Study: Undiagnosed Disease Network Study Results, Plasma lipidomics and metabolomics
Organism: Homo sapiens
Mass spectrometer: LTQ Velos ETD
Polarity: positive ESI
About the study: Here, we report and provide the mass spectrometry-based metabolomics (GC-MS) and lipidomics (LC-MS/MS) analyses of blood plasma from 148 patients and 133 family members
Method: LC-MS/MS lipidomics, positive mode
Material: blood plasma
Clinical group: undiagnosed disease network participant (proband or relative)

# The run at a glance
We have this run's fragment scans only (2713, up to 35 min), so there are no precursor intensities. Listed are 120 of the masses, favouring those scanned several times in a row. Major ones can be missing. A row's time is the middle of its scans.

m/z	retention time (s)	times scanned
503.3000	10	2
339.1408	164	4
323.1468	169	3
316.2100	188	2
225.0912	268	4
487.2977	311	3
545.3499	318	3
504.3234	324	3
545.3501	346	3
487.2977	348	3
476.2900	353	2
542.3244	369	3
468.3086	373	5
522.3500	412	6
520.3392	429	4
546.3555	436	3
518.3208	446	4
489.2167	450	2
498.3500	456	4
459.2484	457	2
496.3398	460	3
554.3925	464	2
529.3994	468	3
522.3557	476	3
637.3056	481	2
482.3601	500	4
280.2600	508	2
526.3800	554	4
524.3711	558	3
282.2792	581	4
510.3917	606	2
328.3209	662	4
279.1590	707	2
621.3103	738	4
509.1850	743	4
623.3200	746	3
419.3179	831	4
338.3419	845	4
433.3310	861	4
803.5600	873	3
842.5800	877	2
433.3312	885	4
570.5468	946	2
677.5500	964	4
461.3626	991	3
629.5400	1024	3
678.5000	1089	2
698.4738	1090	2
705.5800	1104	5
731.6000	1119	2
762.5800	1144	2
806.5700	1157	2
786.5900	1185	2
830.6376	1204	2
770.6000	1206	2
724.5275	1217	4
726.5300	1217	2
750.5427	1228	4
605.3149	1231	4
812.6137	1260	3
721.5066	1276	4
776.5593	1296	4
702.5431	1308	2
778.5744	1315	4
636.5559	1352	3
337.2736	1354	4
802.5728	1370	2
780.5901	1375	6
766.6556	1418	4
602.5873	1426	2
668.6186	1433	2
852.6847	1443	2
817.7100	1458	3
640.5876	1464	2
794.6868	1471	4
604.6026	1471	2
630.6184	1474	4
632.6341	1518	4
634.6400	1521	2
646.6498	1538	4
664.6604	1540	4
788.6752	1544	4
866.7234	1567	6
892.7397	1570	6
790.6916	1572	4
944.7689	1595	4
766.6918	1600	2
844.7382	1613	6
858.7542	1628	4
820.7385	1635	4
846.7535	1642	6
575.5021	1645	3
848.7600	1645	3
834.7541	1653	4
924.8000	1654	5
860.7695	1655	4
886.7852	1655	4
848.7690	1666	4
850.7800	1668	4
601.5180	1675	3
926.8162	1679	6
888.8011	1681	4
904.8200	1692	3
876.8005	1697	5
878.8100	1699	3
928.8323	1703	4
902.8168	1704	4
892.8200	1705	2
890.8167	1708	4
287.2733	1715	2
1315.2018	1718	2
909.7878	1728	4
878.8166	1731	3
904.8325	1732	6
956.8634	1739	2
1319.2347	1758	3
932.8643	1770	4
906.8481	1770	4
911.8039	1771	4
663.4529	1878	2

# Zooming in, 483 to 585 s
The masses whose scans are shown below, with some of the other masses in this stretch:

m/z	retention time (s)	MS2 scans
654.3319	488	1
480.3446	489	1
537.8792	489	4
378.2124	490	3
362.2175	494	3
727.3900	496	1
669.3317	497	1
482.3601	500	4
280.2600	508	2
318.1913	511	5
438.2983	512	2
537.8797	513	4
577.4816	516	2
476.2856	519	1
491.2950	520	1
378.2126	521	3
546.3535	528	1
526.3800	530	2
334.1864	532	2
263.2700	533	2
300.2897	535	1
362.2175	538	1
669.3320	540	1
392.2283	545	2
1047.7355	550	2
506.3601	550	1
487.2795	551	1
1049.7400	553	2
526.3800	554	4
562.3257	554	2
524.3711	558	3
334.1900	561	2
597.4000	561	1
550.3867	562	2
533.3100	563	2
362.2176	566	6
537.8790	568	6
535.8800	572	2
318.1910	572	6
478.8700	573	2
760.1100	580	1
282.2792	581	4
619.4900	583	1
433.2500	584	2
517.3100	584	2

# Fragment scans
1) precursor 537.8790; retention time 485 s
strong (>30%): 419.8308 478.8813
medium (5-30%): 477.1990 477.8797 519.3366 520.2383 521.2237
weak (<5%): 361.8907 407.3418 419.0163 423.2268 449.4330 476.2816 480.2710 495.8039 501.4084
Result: Likely inorganic or metal-containing ion. A better scan would help confirm this.

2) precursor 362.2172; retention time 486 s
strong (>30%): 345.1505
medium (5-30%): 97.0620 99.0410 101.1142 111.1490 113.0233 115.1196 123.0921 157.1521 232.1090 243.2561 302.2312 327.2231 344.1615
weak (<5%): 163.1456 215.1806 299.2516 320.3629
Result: Composition C17H32NO7+; not identified further. A better scan would help confirm this.

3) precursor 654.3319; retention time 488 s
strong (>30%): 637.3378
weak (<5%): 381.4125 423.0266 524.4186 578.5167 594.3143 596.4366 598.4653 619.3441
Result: Ion formula probably C33H54NO8P2+. A better scan would help confirm this. Much of the strong signal is not assigned to this ion.

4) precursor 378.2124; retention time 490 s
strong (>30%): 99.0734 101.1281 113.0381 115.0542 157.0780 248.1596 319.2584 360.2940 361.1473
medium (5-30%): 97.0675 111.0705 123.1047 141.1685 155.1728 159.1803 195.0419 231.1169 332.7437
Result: Ion formula probably C17H32NO8+. A better scan would help confirm this.

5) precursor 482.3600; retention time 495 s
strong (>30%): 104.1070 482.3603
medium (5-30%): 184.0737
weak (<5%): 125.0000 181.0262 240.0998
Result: Probably LPC O-16:0, C24H52NO6P, as [M+H]+.
Annotated peaks: m/z 482.3603 C24H53NO6P+ precursor; m/z 184.0737 C5H15NO4P+; m/z 125.0000 C2H6O4P+; m/z 104.1070 C5H14NO+

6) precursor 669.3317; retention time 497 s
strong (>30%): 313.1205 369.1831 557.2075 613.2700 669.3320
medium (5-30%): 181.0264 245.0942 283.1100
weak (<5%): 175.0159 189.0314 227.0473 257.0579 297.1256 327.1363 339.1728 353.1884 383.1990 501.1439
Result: Losses from the precursor: C4H8 to 613.2700. Tentative formulas, best first: C34H55O9P2+, score 0.16.

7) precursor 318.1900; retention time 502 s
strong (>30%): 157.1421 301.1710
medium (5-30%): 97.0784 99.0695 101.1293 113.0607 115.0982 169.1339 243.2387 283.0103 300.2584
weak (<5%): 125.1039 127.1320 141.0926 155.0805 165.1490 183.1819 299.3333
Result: Composition C15H28NO6+; not identified further. A better scan would help confirm this. Much of the strong signal is not assigned to this ion.

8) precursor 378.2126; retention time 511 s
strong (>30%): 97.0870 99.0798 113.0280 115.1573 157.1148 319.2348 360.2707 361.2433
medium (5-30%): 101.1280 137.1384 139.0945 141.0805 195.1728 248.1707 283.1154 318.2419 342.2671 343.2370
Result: Unassigned.

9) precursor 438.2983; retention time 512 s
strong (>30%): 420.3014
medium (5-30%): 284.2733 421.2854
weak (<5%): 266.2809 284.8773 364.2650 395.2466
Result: Composition C21H45NO6P+; not identified further. A better scan would help confirm this. Much of the strong signal is not assigned to this ion.

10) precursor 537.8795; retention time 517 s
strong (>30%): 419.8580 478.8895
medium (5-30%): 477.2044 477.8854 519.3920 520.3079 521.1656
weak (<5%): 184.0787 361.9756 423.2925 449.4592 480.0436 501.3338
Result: Likely inorganic or metal-containing ion.

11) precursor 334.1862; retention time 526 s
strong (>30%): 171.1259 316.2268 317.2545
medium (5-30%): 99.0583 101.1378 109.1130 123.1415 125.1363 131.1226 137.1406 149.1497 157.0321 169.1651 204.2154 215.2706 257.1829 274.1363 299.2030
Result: Composition C15H28NO7+; not identified further. A better scan would help confirm this.

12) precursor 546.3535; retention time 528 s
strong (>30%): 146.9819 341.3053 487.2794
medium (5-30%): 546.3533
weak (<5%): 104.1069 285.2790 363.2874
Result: Probably LPC 18:0, C26H54NO7P, as [M+Na]+.
Annotated peaks: m/z 546.3533 C26H54NNaO7P+ precursor; m/z 487.2794 C23H45NaO7P+ (loss of C3H9N); m/z 341.3053 C21H41O3+; m/z 146.9819 C2H5NaO4P+

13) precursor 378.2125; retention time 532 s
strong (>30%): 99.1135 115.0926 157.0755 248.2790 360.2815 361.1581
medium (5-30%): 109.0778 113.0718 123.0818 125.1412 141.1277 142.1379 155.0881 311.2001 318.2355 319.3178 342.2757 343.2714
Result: Small ions: 157.0755 C10H9N2+, 141.1277 C9H17O+.

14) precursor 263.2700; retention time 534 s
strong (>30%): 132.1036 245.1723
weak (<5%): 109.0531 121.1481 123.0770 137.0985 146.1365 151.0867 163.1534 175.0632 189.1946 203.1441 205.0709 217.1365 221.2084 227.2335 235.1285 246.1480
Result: Ion formula probably C14H35N2O2+. A better scan would help confirm this. Much of the strong signal is not assigned to this ion.

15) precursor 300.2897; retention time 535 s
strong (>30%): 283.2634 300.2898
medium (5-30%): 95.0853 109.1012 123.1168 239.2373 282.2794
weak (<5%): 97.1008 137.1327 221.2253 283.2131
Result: Likely Palmitoylethanolamide, CCCCCCCCCCCCCCCC(=O)NCCO or a close isomer (C18H37NO2, [M+H]+). Likely class: Organonitrogen compounds.
Annotated peaks: m/z 300.2898 C18H38NO2+ precursor; m/z 283.2634 C18H35O2+ (loss of NH3); m/z 282.2794 C18H36NO+ (loss of H2O); m/z 239.2373 C16H31O+ (loss of C2H7NO); m/z 123.1168 C9H15+; m/z 109.1012 C8H13+; m/z 95.0853 C7H11+

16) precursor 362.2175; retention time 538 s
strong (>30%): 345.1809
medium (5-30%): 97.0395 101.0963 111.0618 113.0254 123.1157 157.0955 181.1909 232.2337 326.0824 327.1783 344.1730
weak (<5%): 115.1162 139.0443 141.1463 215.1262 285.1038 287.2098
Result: Composition C17H32NO7+; not identified further. A better scan would help confirm this.

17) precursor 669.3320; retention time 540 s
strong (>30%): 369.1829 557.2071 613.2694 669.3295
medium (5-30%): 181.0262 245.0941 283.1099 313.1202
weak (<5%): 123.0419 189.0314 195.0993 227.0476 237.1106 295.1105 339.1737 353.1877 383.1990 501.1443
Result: Losses from the precursor: C4H8 to 613.2694. Tentative formulas, best first: C41H46N2NaO5+, score 0.10.

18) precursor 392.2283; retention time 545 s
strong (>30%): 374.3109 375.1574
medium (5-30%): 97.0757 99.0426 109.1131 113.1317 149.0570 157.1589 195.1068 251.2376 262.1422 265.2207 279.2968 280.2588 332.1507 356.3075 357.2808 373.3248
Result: Small ions: 157.1589 C10H21O+, 97.0757 C5H9N2+.

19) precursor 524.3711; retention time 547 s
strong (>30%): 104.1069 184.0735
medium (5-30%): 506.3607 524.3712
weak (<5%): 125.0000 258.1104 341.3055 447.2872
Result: Fragments are those of a lysophosphatidylcholine. Mass fits LPC 18:0, C26H54NO7P, as [M+H]+. The spectrum gives chain length, not branching or attachment site.
Annotated peaks: m/z 524.3712 C26H55NO7P+ precursor; m/z 506.3607 C26H53NO6P+ (loss of H2O); m/z 184.0735 C5H15NO4P+; m/z 104.1069 C5H14NO+

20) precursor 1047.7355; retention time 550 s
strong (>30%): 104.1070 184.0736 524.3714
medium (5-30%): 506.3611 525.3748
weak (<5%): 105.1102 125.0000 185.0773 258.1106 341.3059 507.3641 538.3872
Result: Composition C52H109N2O14P2+; not identified further.
Annotated peaks: m/z 184.0736 C5H15NO4P+; m/z 104.1070 C5H14NO+

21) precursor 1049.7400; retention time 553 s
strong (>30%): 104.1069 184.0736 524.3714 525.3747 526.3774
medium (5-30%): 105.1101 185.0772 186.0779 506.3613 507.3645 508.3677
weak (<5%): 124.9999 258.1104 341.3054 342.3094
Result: Composition C52H109N2O14P2+; not identified further. What was isolated is the M+2 isotope of that ion.

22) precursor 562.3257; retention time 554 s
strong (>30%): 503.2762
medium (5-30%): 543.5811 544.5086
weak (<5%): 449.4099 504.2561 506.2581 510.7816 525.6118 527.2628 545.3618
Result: Elutes with scan 19, and the two masses fit one molecule, C26H54NO7P, as [M+H]+ there and [M+K]+ here. A weak lead: LPC 18:0, C26H54NO7P, [M+K]+. A better scan would help confirm this.

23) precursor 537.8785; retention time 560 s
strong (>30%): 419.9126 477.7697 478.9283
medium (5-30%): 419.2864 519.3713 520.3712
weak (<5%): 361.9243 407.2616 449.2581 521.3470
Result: Likely inorganic or metal-containing ion. A better scan would help confirm this.

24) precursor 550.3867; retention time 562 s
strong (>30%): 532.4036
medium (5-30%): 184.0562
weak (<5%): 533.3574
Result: Ion formula probably C28H57NO7P+. A better scan would help confirm this. Much of the strong signal is not assigned to this ion.

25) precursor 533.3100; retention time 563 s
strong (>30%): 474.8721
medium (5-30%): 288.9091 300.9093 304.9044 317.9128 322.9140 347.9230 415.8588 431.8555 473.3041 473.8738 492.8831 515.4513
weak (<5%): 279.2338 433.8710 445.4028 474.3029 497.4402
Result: Ion formula probably C30H45O8+. A better scan would help confirm this.

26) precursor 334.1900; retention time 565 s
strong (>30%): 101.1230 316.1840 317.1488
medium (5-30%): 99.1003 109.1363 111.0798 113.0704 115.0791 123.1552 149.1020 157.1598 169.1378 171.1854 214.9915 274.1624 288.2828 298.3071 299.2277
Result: Small ions: 171.1854 C10H23N2+, 113.0704 C5H9N2O+.

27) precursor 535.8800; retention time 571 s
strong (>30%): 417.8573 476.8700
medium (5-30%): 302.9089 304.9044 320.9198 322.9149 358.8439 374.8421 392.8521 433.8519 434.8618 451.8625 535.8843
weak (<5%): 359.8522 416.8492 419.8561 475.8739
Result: Likely inorganic or metal-containing ion.

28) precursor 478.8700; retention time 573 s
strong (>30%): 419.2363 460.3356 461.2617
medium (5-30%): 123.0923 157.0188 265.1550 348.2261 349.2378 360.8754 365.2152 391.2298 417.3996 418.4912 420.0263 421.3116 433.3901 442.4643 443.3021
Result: Likely inorganic or metal-containing ion. A better scan would help confirm this.

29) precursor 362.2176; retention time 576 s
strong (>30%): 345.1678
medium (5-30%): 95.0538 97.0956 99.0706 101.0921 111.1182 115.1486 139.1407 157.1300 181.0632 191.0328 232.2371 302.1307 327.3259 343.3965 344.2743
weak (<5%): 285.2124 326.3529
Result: Composition C17H32NO7+; not identified further. A better scan would help confirm this.

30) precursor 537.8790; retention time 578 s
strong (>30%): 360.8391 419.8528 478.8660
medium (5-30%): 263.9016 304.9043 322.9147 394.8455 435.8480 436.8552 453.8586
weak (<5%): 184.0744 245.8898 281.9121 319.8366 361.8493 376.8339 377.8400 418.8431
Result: Likely inorganic or metal-containing ion.

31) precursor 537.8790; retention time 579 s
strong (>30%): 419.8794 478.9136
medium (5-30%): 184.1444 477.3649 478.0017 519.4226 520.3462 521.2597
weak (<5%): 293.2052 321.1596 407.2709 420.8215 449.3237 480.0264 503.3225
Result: Likely inorganic or metal-containing ion. A better scan would help confirm this.

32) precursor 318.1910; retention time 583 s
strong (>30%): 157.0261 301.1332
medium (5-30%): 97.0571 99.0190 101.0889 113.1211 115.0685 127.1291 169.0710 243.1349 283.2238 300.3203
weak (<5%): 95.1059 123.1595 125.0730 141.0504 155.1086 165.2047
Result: Composition C15H28NO6+; not identified further. A better scan would help confirm this. Much of the strong signal is not assigned to this ion.

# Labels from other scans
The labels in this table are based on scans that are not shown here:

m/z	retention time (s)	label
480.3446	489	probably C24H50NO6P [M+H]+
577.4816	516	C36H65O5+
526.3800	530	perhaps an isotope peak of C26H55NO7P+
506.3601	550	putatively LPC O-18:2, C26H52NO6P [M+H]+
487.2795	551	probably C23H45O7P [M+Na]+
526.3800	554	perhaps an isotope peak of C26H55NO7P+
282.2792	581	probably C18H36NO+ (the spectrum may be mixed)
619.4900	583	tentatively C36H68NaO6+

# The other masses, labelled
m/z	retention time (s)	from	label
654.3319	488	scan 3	tentatively C33H54NO8P2+ (the spectrum may be mixed)
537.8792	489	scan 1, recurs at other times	probably an inorganic or metal-containing ion (perhaps background, or a peak's tail)
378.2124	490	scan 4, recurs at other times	tentatively C17H32NO8+ (perhaps background, or a peak's tail)
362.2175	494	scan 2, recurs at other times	probably C17H32NO7+ (perhaps background, or a peak's tail)
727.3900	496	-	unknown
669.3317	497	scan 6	unknown
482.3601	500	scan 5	likely LPC O-16:0, C24H52NO6P [M+H]+
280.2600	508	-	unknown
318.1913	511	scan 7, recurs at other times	probably C15H28NO6+ (the spectrum may be mixed) (perhaps background, or a peak's tail)
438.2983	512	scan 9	probably C21H45NO6P+ (the spectrum may be mixed)
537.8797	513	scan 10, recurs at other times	probably an inorganic or metal-containing ion (perhaps background, or a peak's tail)
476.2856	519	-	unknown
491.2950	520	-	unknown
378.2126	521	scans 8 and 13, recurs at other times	unknown (perhaps background, or a peak's tail)
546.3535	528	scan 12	likely LPC 18:0, C26H54NO7P [M+Na]+
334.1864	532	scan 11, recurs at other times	probably C15H28NO7+ (perhaps background, or a peak's tail)
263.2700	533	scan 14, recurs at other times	tentatively C14H35N2O2+ (the spectrum may be mixed) (perhaps background, or a peak's tail)
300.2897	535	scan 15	likely Palmitoylethanolamide or an isomer, C18H37NO2 [M+H]+
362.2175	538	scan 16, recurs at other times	probably C17H32NO7+ (perhaps background, or a peak's tail)
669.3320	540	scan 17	unknown
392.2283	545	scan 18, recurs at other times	unknown (perhaps background, or a peak's tail)
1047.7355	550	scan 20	C52H109N2O14P2+
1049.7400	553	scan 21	perhaps an isotope peak of C52H109N2O14P2+
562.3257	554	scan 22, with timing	probably [M+K]+ of the molecule that gives 524.3711 (LPC 18:0)
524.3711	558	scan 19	LPC 18:0, C26H54NO7P [M+H]+
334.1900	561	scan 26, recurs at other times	unknown (perhaps background, or a peak's tail)
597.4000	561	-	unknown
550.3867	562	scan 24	tentatively C28H57NO7P+ (the spectrum may be mixed)
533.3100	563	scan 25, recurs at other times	tentatively C30H45O8+ (perhaps background, or a peak's tail)
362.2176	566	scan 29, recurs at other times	probably C17H32NO7+ (perhaps background, or a peak's tail)
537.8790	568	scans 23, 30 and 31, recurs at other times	probably an inorganic or metal-containing ion (perhaps background, or a peak's tail)
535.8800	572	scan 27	probably an inorganic or metal-containing ion
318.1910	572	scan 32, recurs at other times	probably C15H28NO6+ (the spectrum may be mixed) (perhaps background, or a peak's tail)
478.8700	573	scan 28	probably an inorganic or metal-containing ion
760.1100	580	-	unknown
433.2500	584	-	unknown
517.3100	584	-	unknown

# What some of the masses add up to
- At 558 s, 2 masses probably come from one molecule, LPC 18:0 (C26H54NO7P): 524.3711 [M+H]+ and 562.3257 [M+K]+.